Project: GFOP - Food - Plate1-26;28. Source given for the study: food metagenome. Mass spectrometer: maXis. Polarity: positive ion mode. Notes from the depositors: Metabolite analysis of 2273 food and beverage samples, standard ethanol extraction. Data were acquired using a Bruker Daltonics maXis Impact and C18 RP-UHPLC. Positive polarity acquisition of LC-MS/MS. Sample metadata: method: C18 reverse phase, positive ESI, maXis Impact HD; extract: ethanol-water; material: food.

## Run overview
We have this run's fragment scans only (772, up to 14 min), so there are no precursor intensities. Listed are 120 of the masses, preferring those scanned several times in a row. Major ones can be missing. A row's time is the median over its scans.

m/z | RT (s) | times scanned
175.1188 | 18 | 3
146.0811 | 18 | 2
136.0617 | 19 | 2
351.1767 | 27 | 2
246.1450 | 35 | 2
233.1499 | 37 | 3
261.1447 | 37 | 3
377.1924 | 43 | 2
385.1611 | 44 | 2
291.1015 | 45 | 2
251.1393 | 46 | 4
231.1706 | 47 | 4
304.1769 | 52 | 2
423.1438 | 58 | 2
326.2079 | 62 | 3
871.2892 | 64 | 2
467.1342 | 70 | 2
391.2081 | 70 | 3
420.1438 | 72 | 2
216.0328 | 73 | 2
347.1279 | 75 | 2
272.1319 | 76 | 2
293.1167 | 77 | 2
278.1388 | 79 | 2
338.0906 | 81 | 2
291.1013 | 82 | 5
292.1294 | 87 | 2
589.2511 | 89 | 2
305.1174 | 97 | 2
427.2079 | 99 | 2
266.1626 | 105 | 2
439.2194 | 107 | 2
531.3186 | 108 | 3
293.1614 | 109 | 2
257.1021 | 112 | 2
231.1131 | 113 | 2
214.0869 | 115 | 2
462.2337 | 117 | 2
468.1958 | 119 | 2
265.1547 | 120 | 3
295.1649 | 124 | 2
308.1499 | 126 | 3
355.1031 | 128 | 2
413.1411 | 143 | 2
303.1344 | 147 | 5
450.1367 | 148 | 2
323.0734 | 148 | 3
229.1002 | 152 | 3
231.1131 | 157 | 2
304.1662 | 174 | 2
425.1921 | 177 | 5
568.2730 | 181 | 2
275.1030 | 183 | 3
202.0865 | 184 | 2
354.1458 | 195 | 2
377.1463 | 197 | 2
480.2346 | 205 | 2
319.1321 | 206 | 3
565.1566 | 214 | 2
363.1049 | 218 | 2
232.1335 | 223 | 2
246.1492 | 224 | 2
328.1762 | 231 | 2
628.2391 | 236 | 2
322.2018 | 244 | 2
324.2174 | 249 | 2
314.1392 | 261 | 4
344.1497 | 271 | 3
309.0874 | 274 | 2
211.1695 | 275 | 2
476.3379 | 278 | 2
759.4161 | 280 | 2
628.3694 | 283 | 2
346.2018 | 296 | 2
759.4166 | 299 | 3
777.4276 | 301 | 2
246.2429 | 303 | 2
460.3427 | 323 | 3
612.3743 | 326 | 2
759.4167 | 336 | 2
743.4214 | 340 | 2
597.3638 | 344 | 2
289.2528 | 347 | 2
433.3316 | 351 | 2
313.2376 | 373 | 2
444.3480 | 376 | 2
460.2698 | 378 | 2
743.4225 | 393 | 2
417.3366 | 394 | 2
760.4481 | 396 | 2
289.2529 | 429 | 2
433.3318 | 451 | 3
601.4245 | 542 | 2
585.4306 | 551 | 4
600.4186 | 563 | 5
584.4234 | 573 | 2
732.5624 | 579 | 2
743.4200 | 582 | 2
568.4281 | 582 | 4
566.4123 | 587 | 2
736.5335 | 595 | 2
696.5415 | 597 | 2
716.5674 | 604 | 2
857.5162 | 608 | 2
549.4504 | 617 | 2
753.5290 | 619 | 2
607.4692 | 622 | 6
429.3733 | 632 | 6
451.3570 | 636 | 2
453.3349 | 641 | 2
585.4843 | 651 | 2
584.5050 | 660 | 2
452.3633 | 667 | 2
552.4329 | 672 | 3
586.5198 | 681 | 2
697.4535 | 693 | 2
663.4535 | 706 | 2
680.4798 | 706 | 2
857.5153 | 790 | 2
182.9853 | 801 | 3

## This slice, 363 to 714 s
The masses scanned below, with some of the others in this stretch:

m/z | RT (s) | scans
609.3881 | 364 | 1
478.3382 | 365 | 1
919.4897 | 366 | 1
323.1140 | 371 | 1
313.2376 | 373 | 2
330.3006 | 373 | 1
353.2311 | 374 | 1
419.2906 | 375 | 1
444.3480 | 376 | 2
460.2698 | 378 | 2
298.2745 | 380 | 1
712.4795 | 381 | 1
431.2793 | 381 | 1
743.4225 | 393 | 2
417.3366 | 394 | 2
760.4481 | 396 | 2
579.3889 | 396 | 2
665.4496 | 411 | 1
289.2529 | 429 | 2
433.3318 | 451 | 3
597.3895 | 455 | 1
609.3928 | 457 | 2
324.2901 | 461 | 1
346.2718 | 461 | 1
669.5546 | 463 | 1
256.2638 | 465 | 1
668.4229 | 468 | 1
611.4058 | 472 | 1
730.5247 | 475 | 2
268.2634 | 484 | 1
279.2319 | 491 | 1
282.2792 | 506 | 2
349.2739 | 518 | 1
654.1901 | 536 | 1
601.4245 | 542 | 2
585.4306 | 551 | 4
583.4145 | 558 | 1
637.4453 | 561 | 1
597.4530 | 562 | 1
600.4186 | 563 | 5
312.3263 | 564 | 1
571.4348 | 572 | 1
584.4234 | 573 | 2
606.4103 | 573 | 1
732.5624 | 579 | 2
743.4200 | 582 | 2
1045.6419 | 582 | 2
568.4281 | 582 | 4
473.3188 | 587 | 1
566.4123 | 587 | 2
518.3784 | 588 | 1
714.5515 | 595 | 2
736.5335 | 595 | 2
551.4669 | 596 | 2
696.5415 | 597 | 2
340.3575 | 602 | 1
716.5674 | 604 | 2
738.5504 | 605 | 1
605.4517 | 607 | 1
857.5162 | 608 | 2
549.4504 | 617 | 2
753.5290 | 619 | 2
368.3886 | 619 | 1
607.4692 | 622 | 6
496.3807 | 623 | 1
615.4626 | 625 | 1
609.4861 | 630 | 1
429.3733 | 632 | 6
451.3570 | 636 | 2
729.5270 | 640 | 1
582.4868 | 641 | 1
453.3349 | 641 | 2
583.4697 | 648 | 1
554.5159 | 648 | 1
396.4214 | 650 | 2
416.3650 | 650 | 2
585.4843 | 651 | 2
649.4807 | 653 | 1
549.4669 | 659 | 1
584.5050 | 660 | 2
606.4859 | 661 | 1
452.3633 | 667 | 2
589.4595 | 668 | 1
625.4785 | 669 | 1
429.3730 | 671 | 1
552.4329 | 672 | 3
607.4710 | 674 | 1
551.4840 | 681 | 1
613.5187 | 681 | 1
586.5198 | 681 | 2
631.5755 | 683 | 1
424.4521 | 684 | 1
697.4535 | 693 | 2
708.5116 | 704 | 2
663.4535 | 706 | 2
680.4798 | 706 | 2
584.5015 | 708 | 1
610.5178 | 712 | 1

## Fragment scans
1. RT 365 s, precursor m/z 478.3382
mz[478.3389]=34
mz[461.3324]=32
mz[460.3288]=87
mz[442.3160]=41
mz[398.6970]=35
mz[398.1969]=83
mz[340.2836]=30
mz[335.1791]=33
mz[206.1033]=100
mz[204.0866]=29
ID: The ion is C24H48NO8+. This scan alone may not settle the call.

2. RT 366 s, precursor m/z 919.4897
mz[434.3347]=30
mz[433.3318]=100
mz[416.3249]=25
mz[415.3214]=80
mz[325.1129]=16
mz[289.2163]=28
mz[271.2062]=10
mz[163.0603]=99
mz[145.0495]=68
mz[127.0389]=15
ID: Ion C45H75O19+, likely [M+H]+ of C45H74O19; structure open.
Annotated peaks: 127.0389 = C6H7O3+; 145.0495 = C6H9O4+; 163.0603 = C6H11O5+; 271.2062 = C19H27O+; 289.2163 = C19H29O2+; 325.1129 = C12H21O10+; 415.3214 = C27H43O3+; 433.3318 = C27H45O4+
Candidates for C45H74O19 [M+H]+, with the chance of each: 0.04 CC1=C(CCC(C)COC2OC(CO)C(O)C(O)C2O)OC2CC3C4CCC5CC(OC6OC(CO)C(O)C(O)C6OC6OC(CO)C(O)C(O)C6O)C(O)CC5(C)C4CCC3(C)C12; 0.04 CC1CCC2(OC1)OC1CC3C4CCC5CC(OC6OC(CO)C(O)C(OC7OC(CO)C(O)C(O)C7OC7OC(CO)C(O)C(O)C7O)C6O)C(O)CC5(C)C4CCC3(C)C1C2C; 0.03 CC1CCC2(OC1)OC1CC3C4CCC5CC(OC6OC(CO)C(OC7OC(CO)C(O)C(O)C7O)C(O)C6OC6OC(CO)C(O)C(O)C6O)C(O)CC5(C)C4CCC3(C)C1C2C; 0.89 something else

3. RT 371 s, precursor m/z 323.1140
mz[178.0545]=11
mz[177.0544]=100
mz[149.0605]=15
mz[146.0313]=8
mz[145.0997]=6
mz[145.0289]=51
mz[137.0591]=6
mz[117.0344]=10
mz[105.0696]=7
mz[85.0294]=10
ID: Tentatively COc1cc(C=CC(=O)OC2C(C)OC(O)C(O)C2O)ccc1O or a related isomer (C16H20O8, [M+H-H2O]+). Likely class: Cinnamic acids and derivatives.
Annotated peaks: 85.0294 = C4H5O2+; 105.0696 = C8H9+; 117.0344 = C8H5O+; 137.0591 = C8H9O2+; 145.0289 = C9H5O2+; 149.0605 = C9H9O2+; 177.0544 = C10H9O3+
Candidates for C16H20O8 [M+H-H2O]+, with the chance of each: 0.25 COc1cc(C=CC(=O)OC2C(C)OC(O)C(O)C2O)ccc1O; 0.06 COc1cc(C=CC(=O)OC2C(O)C(C)OC(O)C2O)ccc1O; 0.06 COc1cc(C=CC(=O)OC2C(O)OC(C)C(O)C2O)ccc1O; 0.63 something else

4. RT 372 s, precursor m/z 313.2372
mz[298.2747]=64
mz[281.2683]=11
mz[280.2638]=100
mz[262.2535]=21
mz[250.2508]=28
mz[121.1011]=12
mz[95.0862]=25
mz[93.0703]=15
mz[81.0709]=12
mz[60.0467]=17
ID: Best ion formula, uncertain: C18H33O4+. Much of the strong signal is not assigned to this ion.

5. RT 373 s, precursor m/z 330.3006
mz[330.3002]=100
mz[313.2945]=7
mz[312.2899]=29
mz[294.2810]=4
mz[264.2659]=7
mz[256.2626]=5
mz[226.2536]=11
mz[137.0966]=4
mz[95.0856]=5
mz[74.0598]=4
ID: Ion C19H40NO3+, likely [M+H]+ of C19H39NO3; structure open.
Annotated peaks: 74.0598 = C3H8NO+; 95.0856 = C7H11+; 137.0966 = C9H13O+; 226.2536 = C15H32N+; 256.2626 = C16H34NO+; 312.2899 = C19H38NO2+; 330.3002 = C19H40NO3+ precursor

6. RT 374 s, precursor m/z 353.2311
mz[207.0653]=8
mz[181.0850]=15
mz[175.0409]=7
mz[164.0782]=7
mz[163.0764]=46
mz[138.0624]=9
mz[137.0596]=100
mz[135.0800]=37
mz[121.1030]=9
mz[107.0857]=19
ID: Ion C18H34NaO5+, likely [M+Na]+ of C18H34O5; structure open. This ion alone may not settle the call.
Annotated peaks: 107.0857 = C8H11+; 135.0800 = C9H11O+; 137.0596 = C8H9O2+; 163.0764 = C10H11O2+; 181.0850 = C10H13O3+

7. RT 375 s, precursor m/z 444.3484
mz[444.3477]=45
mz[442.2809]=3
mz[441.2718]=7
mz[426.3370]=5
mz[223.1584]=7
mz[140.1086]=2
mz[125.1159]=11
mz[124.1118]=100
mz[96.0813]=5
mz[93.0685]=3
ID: The ion is C28H46NO3+. This scan alone may not settle the call.
Annotated peaks: 96.0813 = C6H10N+; 124.1118 = C8H14N+; 426.3370 = C28H44NO2+; 444.3477 = C28H46NO3+ precursor

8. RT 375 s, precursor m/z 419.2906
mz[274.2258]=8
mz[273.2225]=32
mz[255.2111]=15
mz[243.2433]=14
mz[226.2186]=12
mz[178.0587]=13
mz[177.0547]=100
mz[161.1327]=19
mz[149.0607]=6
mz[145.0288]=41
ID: Ion C24H39N2O4+, likely [M+H]+ of C24H38N2O4; structure open.
Annotated peaks: 145.0288 = C9H5O2+; 149.0607 = C9H9O2+; 161.1327 = C12H17+; 177.0547 = C10H9O3+; 243.2433 = C14H31N2O+; 255.2111 = C19H27+

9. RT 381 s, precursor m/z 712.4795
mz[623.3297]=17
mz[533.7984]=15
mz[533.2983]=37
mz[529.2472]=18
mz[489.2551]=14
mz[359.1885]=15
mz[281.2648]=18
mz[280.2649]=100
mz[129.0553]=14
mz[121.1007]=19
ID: Best ion formula, uncertain: C42H66NO8+.

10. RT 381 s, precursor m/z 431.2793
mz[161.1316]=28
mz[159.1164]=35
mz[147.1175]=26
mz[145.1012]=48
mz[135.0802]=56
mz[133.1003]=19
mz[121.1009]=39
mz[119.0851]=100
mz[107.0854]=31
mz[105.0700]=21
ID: Best ion formula, uncertain: C26H39O5+.
Annotated peaks: 105.0700 = C8H9+; 107.0854 = C8H11+; 119.0851 = C9H11+; 121.1009 = C9H13+; 133.1003 = C10H13+; 135.0802 = C9H11O+; 145.1012 = C11H13+; 147.1175 = C11H15+; 159.1164 = C12H15+; 161.1316 = C12H17+

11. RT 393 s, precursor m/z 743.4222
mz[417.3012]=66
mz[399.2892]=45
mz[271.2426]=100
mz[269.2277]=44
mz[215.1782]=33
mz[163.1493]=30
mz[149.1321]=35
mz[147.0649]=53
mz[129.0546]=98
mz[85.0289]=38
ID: Ion C38H63O14+, likely [M+H]+ of C38H62O14; structure open.
Annotated peaks: 85.0289 = C4H5O2+; 129.0546 = C6H9O3+; 147.0649 = C6H11O4+; 149.1321 = C11H17+; 271.2426 = C20H31+; 399.2892 = C26H39O3+; 417.3012 = C26H41O4+

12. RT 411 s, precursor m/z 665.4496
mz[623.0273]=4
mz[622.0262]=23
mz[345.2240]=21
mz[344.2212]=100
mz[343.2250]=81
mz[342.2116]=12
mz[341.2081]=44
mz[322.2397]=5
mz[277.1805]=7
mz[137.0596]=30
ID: Ranked ion formulas (unconfirmed): C35H61N4O8+ 0.12.

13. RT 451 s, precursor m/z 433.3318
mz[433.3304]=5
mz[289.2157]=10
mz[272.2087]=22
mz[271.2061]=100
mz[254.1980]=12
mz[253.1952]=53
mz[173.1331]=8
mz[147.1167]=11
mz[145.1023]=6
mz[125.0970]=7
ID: Tentatively Gitogenin, CC1CCC2(OC1)OC1CC3C4CCC5CC(O)C(O)CC5(C)C4CCC3(C)C1C2C or a related isomer (C27H44O4, [M+H]+).
Annotated peaks: 125.0970 = C8H13O+; 147.1167 = C11H15+; 173.1331 = C13H17+; 271.2061 = C19H27O+; 289.2157 = C19H29O2+; 433.3304 = C27H45O4+ precursor
Candidates for C27H44O4 [M+H]+, with the chance of each: 0.22 Gitogenin, CC1CCC2(OC1)OC1CC3C4CCC5CC(O)C(O)CC5(C)C4CCC3(C)C1C2C; 0.07 Rockogenin, CC1CCC2(OC1)OC1CC3C4CCC5CC(O)CCC5(C)C4CC(O)C3(C)C1C2C; 0.05 Chlorogenin, CC1CCC2(OC1)OC1CC3C4CC(O)C5CC(O)CCC5(C)C4CCC3(C)C1C2C; 0.04 5beta-spirostan-1beta,3alpha-diol, CC1CCC2(OC1)OC1CC3C4CCC5CC(O)CC(O)C5(C)C4CCC3(C)C1C2C; 0.62 something else

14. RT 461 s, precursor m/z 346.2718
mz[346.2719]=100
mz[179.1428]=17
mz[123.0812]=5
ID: Probably NAE 18:2, C20H37NO2, as [M+Na]+. This ion alone may not settle the call.
Annotated peaks: 123.0812 = C8H11O+; 179.1428 = C12H19O+; 346.2719 = C20H37NNaO2+ precursor

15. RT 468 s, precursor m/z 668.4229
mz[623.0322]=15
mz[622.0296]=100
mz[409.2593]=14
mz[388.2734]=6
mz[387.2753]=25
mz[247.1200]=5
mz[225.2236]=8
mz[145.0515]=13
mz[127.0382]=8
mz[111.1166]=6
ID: The ion is C32H62NO13+. This scan alone may not settle the call. Much of the strong signal is not assigned to this ion.

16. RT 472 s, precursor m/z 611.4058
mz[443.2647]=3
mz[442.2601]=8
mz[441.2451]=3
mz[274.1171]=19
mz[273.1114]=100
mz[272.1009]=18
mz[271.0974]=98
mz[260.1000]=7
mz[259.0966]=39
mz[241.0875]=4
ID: [M+H]+ of C36H54N2O6, probably 6'',7''-dihydro-5',5'''-dicapsaicin, COc1cc(CNC(=O)CCCCC=CC(C)C)cc(-c2cc(CNC(=O)CCCCCCC(C)C)cc(OC)c2O)c1O. Likely class: Benzene and substituted derivatives.
Annotated peaks: 259.0966 = C15H15O4+; 271.0974 = C16H15O4+; 273.1114 = C16H17O4+; 442.2601 = C26H36NO5+
Candidates for C36H54N2O6 [M+H]+, with the chance of each: 0.72 6'',7''-dihydro-5',5'''-dicapsaicin, COc1cc(CNC(=O)CCCCC=CC(C)C)cc(-c2cc(CNC(=O)CCCCCCC(C)C)cc(OC)c2O)c1O; 0.28 something else

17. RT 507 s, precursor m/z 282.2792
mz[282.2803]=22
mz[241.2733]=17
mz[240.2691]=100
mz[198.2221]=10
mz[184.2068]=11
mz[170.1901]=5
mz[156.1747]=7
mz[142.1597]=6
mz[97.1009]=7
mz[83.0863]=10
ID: The ion is C18H36NO+.
Annotated peaks: 83.0863 = C6H11+; 97.1009 = C7H13+; 142.1597 = C9H20N+; 156.1747 = C10H22N+; 170.1901 = C11H24N+; 184.2068 = C12H26N+; 198.2221 = C13H28N+; 240.2691 = C16H34N+; 282.2803 = C18H36NO+ precursor
Candidates for C18H35NO [M+H]+, with the chance of each: 0.16 CCCCCCC=CCCCCCCCCNC(C)=O (in silico); 0.84 something else

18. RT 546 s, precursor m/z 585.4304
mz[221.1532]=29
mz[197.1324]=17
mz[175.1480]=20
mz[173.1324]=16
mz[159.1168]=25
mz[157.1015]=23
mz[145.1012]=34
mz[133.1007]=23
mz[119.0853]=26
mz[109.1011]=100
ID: Ion C40H57O3+, likely [M+H]+ of C40H56O3; structure open.
Annotated peaks: 109.1011 = C8H13+; 119.0853 = C9H11+; 133.1007 = C10H13+; 145.1012 = C11H13+; 157.1015 = C12H13+; 159.1168 = C12H15+; 173.1324 = C13H17+; 175.1480 = C13H19+; 197.1324 = C15H17+; 221.1532 = C14H21O2+
Candidates for C40H56O3 [M+H]+, with the chance of each: 0.24 Antheraxanthin, CC(C=CC=C(C)C=CC1=C(C)CC(O)CC1(C)C)=CC=CC=C(C)C=CC=C(C)C=CC12OC1(C)CC(O)CC2(C)C; 0.21 capsanthin, CC(C=CC=C(C)C=CC(=O)C1(C)CC(O)CC1(C)C)=CC=CC=C(C)C=CC=C(C)C=CC1=C(C)CC(O)CC1(C)C; 0.04 CC(=O)CCCC(C)(C)C(=O)C=CC(C)=CC=CC(C)=CC=CC=C(C)C=CC=C(C)C=CC12OC1(C)CCCC2(C)C; 0.51 something else

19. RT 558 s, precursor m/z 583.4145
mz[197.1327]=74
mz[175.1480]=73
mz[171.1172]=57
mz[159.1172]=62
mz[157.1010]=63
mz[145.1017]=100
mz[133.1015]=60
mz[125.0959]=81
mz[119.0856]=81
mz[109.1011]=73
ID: Best ion formula, uncertain: C40H55O3+.
Annotated peaks: 109.1011 = C8H13+; 119.0856 = C9H11+; 125.0959 = C8H13O+; 133.1015 = C10H13+; 145.1017 = C11H13+; 157.1010 = C12H13+; 159.1172 = C12H15+; 171.1172 = C13H15+; 175.1480 = C13H19+; 197.1327 = C15H17+
Candidates for C40H54O3 [M+H]+, with the chance of each: 0.13 Adonixanthin, CC(C=CC=C(C)C=CC1=C(C)CC(O)CC1(C)C)=CC=CC=C(C)C=CC=C(C)C=CC1=C(C)C(=O)C(O)CC1(C)C; 0.87 something else

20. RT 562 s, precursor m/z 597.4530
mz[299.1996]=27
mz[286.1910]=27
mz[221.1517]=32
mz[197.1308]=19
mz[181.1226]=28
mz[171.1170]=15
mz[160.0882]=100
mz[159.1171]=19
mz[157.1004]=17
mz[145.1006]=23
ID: By mass alone: 171.1170 C13H15+, 159.1171 C12H15+.

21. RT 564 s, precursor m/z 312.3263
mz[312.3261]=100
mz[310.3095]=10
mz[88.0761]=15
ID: Ion C20H42NO+, likely [M+H]+ of C20H41NO; structure open.
Annotated peaks: 88.0761 = C4H10NO+; 312.3261 = C20H42NO+ precursor

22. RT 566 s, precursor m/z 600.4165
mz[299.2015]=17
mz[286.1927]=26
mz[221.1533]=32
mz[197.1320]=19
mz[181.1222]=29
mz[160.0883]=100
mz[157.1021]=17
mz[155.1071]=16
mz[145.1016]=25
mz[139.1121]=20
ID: By mass alone: 155.1071 C9H15O2+, 145.1016 C11H13+, 139.1121 C9H15O+.

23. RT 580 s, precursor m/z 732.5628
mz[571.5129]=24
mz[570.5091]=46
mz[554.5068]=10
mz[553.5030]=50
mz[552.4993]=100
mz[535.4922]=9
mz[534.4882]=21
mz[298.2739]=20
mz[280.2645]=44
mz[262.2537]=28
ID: Ion C40H78NO10+, likely [M+H]+ of C40H77NO10; structure open. Likely class: Sphingolipids.
Annotated peaks: 262.2537 = C18H32N+; 280.2645 = C18H34NO+; 298.2739 = C18H36NO2+; 534.4882 = C34H64NO3+; 552.4993 = C34H66NO4+; 570.5091 = C34H68NO5+

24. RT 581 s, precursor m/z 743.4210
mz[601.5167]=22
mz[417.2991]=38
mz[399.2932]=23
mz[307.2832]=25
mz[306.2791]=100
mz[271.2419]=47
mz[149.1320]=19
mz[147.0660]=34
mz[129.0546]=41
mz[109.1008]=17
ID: By mass alone: 149.1320 C11H17+, 129.0546 C6H9O3+, 109.1008 C8H13+.

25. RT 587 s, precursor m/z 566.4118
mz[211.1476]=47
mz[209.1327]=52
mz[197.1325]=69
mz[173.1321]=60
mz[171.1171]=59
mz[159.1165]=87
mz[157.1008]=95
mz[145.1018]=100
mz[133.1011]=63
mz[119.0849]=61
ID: By mass alone: 173.1321 C13H17+, 171.1171 C13H15+, 159.1165 C12H15+, 157.1008 C12H13+, 133.1011 C10H13+.

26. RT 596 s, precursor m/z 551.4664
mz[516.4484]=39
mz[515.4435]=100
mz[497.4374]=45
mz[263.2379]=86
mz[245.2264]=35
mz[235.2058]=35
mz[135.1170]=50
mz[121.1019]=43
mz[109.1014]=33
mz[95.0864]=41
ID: Best ion formula, uncertain: C34H63O5+.
Annotated peaks: 95.0864 = C7H11+; 109.1014 = C8H13+; 121.1019 = C9H13+; 135.1170 = C10H15+; 235.2058 = C16H27O+; 245.2264 = C18H29+; 263.2379 = C18H31O+

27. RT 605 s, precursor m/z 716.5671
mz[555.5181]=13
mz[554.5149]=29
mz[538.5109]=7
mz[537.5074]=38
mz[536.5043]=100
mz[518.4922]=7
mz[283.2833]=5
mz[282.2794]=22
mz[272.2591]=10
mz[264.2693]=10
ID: Ion C40H78NO9+, likely [M+H]+ of C40H77NO9; structure open. Likely class: Sphingolipids.
Annotated peaks: 264.2693 = C18H34N+; 272.2591 = C16H34NO2+; 282.2794 = C18H36NO+; 518.4922 = C34H64NO2+; 536.5043 = C34H66NO3+; 554.5149 = C34H68NO4+

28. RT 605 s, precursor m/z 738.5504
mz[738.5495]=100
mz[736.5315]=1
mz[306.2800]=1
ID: Appears at about the same time as scan 27, and the two masses fit one molecule, C40H77NO9, as [M+H]+ there and [M+Na]+ here. Lipid HexCer 34:1;O3 (C40H77NO9, [M+Na]+); chains and positions are not fixed. This ion alone may not settle the call.
Annotated peaks: 306.2800 = C20H36NO+; 738.5495 = C40H77NNaO9+ precursor

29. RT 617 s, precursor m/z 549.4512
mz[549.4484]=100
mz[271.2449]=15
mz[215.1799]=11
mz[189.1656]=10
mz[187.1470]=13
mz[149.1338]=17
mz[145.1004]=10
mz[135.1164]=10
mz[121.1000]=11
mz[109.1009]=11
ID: Best ion formula, uncertain: C32H62NaO5+. This ion alone may not settle the call.

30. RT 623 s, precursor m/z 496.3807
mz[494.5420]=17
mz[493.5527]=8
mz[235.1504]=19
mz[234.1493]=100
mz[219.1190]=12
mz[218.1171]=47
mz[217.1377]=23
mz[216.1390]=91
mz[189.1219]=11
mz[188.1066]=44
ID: Ranked ion formulas (unconfirmed): C32H50NO3+ 0.25.

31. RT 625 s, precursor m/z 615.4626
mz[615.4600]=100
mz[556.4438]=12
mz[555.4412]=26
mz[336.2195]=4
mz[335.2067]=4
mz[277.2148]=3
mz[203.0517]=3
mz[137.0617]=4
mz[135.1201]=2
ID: Best ion formula, uncertain: C38H63O6+.

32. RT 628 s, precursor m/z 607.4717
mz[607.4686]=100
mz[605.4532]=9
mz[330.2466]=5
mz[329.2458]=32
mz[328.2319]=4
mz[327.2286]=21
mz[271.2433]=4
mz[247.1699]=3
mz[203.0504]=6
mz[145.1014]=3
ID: Best ion formula, uncertain: C38H64NaO4+. This scan alone may not settle the call.
Annotated peaks: 145.1014 = C11H13+; 247.1699 = C16H23O2+; 327.2286 = C20H32NaO2+; 329.2458 = C20H34NaO2+; 607.4686 = C38H64NaO4+ precursor
Candidates for C38H64O4 [M+Na]+, with the chance of each: 0.18 CCCCCC=CCC=CCC=CCC=CCCCC(=O)OC(CC=CCCCCCCCC(=O)O)CCCCCC; 0.11 CCC=CCC=CCC=CC(CCCCCCCCC(=O)O)OC(=O)CCCCCCCC=CCC=CCCCCC; 0.06 CCC=CCC=CCC=CCCCCCCCCCC(=O)OC(C=CCC=CCCCCC)CCCCCCC(=O)O; 0.65 something else

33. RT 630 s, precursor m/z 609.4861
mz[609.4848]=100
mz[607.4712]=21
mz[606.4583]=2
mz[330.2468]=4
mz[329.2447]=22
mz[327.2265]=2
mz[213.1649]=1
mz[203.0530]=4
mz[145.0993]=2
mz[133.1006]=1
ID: Ion C38H66NaO4+, likely [M+Na]+ of C38H66O4; structure open.

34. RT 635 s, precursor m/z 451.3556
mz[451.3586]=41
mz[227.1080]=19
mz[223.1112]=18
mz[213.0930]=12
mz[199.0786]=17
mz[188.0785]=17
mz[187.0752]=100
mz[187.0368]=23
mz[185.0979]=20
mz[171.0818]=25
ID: The ion is C29H48NaO2+. This ion alone may not settle the call.

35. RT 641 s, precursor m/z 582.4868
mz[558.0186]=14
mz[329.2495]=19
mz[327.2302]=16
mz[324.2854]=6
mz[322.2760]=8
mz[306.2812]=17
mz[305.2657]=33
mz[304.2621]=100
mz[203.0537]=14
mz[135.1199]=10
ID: Probably Cer 36:4;O2, C36H65NO3, as [M+Na]+. This ion alone may not settle the call.
Annotated peaks: 304.2621 = C18H35NNaO+; 327.2302 = C20H32NaO2+

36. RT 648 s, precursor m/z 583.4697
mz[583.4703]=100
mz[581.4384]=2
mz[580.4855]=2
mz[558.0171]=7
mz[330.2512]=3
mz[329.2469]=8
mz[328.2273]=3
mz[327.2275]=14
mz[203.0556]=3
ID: Best ion formula, uncertain: C36H64NaO4+. This ion alone may not settle the call.

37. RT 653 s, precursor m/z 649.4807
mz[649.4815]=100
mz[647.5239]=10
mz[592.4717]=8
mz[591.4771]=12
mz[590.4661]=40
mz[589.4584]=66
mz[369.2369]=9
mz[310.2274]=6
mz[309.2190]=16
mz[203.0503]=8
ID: Best ion formula, uncertain: C40H66NaO5+.
Annotated peaks: 309.2190 = C20H30NaO+; 589.4584 = C38H62NaO3+; 590.4661 = C38H63NaO3+•; 591.4771 = C40H63O3+; 649.4815 = C40H66NaO5+ precursor

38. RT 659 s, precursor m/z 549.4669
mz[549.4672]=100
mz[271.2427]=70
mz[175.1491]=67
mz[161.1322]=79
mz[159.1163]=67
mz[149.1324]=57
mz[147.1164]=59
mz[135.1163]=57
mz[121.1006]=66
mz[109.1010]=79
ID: Ion C38H61O2+, likely [M+H]+ of C38H60O2; structure open.
Annotated peaks: 109.1010 = C8H13+; 121.1006 = C9H13+; 135.1163 = C10H15+; 147.1164 = C11H15+; 149.1324 = C11H17+; 159.1163 = C12H15+; 161.1322 = C12H17+; 175.1491 = C13H19+; 271.2427 = C20H31+; 549.4672 = C38H61O2+ precursor

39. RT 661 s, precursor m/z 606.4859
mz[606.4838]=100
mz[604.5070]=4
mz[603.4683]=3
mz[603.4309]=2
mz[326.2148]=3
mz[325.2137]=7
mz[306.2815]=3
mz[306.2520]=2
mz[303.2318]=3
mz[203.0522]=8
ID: Best ion formula, uncertain: C38H65NNaO3+. This ion alone may not settle the call.

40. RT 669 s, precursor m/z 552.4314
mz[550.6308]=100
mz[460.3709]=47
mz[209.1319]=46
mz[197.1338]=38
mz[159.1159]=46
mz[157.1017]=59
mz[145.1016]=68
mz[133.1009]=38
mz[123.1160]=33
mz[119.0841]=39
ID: By mass alone: 157.1017 C12H13+, 145.1016 C11H13+, 133.1009 C10H13+.

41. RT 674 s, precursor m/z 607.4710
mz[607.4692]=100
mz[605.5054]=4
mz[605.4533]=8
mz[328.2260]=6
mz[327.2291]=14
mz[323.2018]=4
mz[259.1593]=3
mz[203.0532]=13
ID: Best ion formula, uncertain: C38H64NaO4+.

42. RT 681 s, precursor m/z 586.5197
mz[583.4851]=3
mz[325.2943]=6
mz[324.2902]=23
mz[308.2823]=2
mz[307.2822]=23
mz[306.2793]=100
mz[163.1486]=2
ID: Ion C38H68NO3+, likely [M+H]+ of C38H67NO3; structure open. Likely class: Fatty Acyls.
Annotated peaks: 306.2793 = C20H36NO+; 324.2902 = C20H38NO2+
Candidates for C38H67NO3 [M+H]+, with the chance of each: 0.17 CCCCCC=CCC=CCCCCCCCC(=O)NCCOC(=O)CCCCCCCC=CCC=CCCCCC (in silico); 0.14 CCCCCC=CCC=CCCCCCCCC(=O)N(CCO)C(=O)CCCCCCCC=CCC=CCCCCC; 0.69 something else

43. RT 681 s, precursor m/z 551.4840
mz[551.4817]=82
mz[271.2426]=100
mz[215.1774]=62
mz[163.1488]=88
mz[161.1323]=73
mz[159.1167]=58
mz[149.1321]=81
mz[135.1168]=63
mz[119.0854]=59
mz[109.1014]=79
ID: By mass alone: 161.1323 C12H17+, 159.1167 C12H15+, 149.1321 C11H17+, 135.1168 C10H15+, 119.0854 C9H11+, 109.1014 C8H13+.

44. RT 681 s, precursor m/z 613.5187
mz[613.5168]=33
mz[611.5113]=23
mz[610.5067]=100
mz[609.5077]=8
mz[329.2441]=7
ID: Likely inorganic or metal-containing ion.

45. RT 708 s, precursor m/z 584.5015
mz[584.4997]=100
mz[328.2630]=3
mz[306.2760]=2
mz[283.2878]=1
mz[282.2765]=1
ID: Best ion formula, uncertain: C36H67NNaO3+. This ion alone may not settle the call.

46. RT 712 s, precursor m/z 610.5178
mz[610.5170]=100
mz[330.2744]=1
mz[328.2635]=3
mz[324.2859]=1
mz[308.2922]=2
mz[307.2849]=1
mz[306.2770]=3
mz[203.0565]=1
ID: Ion C38H69NNaO3+, likely [M+Na]+ of C38H69NO3; structure open. This ion alone may not settle the call.
Annotated peaks: 306.2770 = C18H37NNaO+; 308.2922 = C18H39NNaO+; 328.2635 = C22H34NO+; 610.5170 = C38H69NNaO3+ precursor

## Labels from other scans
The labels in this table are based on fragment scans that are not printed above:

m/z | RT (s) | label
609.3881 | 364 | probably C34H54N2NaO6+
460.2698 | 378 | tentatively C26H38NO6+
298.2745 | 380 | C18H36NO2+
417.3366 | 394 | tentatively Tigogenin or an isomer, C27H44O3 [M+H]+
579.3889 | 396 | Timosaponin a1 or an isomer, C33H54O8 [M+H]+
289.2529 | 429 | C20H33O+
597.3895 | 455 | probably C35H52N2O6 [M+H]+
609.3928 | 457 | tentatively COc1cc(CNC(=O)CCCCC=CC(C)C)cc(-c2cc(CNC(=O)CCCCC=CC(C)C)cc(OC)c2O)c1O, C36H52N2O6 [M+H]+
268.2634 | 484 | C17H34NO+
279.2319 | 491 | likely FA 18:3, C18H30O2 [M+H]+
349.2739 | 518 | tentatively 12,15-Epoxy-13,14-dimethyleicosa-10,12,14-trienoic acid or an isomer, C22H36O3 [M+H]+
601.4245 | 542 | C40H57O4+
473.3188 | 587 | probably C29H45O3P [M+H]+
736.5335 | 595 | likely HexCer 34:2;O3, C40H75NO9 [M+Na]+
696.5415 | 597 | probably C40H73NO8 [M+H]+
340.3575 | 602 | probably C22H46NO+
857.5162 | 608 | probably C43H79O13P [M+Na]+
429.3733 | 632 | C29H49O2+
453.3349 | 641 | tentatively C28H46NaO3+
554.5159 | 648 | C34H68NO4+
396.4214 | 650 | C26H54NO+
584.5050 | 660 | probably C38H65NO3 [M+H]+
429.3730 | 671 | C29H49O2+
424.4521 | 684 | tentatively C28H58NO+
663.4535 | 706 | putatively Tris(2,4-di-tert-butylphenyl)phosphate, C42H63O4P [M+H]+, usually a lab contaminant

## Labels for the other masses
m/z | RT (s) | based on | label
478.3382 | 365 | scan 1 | probably C24H48NO8+
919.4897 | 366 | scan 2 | probably C45H74O19 [M+H]+
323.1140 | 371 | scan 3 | tentatively COc1cc(C=CC(=O)OC2C(C)OC(O)C(O)C2O)ccc1O or an isomer, C16H20O8 [M+H-H2O]+
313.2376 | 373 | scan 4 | tentatively C18H33O4+ (the spectrum may be mixed)
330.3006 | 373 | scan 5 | probably C19H39NO3 [M+H]+
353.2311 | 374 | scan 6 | probably C18H34O5 [M+Na]+
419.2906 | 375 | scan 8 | probably C24H38N2O4 [M+H]+
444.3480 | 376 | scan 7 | probably C28H46NO3+
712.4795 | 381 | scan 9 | tentatively C42H66NO8+
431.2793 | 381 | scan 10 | tentatively C26H39O5+
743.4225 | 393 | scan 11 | probably C38H62O14 [M+H]+
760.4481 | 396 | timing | probably [M+NH4]+ of the molecule that gives 743.4225 (C38H62O14)
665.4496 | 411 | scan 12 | no label
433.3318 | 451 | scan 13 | tentatively Gitogenin or an isomer, C27H44O4 [M+H]+
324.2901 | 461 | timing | probably [M+H]+ of the molecule that gives 346.2718 (likely NAE 18:2)
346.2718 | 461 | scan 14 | likely NAE 18:2, C20H37NO2 [M+Na]+
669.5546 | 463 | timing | probably [2M+Na]+ of the molecule that gives 346.2718 (likely NAE 18:2)
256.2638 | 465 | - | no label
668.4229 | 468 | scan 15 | probably C32H62NO13+ (the spectrum may be mixed)
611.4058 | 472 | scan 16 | likely 6'',7''-dihydro-5',5'''-dicapsaicin, C36H54N2O6 [M+H]+
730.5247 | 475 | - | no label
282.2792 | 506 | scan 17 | C18H36NO+
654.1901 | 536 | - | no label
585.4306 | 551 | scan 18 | probably C40H56O3 [M+H]+
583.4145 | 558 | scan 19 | tentatively C40H55O3+
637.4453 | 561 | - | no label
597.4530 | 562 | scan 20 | no label
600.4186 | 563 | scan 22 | no label
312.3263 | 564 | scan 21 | probably C20H41NO [M+H]+
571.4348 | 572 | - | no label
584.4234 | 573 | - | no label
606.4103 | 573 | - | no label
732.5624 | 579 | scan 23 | probably C40H77NO10 [M+H]+
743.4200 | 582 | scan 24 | no label
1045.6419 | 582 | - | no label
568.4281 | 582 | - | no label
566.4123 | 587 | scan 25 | no label
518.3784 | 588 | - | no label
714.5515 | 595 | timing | probably [M+H]+ of the molecule that gives 736.5335 (likely HexCer 34:2;O3)
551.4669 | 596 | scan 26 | tentatively C34H63O5+
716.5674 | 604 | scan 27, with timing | probably [M+H]+ of the molecule that gives 738.5504 (likely HexCer 34:1;O3)
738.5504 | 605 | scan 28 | likely HexCer 34:1;O3, C40H77NO9 [M+Na]+
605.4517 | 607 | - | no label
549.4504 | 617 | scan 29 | tentatively C32H62NaO5+
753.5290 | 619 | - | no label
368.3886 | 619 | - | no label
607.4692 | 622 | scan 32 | tentatively C38H64NaO4+
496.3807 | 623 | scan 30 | no label
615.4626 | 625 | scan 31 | tentatively C38H63O6+
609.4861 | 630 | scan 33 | probably C38H66O4 [M+Na]+
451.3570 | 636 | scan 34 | probably C29H48NaO2+
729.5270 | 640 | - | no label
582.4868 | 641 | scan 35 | likely Cer 36:4;O2, C36H65NO3 [M+Na]+
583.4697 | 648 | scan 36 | tentatively C36H64NaO4+
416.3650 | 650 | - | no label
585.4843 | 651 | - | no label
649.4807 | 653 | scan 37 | tentatively C40H66NaO5+
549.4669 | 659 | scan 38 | probably C38H60O2 [M+H]+
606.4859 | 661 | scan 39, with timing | probably [M+Na]+ of the molecule that gives 584.5050 (C38H65NO3)
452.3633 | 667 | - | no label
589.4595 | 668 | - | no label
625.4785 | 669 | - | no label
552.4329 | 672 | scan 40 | no label
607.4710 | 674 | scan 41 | tentatively C38H64NaO4+
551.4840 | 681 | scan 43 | no label
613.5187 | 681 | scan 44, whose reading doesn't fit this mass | no label
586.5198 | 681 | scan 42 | probably C38H67NO3 [M+H]+
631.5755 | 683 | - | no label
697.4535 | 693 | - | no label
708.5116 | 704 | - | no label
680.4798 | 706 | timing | probably [M+NH4]+ of the molecule that gives 663.4535 (putatively Tris(2,4-di-tert-butylphenyl)phosphate), usually a lab contaminant
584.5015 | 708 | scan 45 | tentatively C36H67NNaO3+
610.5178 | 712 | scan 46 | probably C38H69NO3 [M+Na]+

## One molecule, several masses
- At 393 s, 2 masses probably come from one molecule, C38H62O14: 743.4225 [M+H]+ and 760.4481 [M+NH4]+.
- At 461 s, 3 masses probably come from one molecule, likely NAE 18:2 (C20H37NO2): 346.2718 [M+Na]+, 324.2901 [M+H]+ and 669.5546 [2M+Na]+.
- At 595 s, 2 masses probably come from one molecule, likely HexCer 34:2;O3 (C40H75NO9): 736.5335 [M+Na]+ and 714.5515 [M+H]+.
- At 605 s, 2 masses probably come from one molecule, likely HexCer 34:1;O3 (C40H77NO9): 738.5504 [M+Na]+ and 716.5674 [M+H]+.
- At 660 s, 2 masses probably come from one molecule, C38H65NO3: 584.5050 [M+H]+ and 606.4859 [M+Na]+.
- At 706 s, 2 masses probably come from one molecule, putatively Tris(2,4-di-tert-butylphenyl)phosphate (C42H63O4P), usually a lab contaminant: 663.4535 [M+H]+ and 680.4798 [M+NH4]+.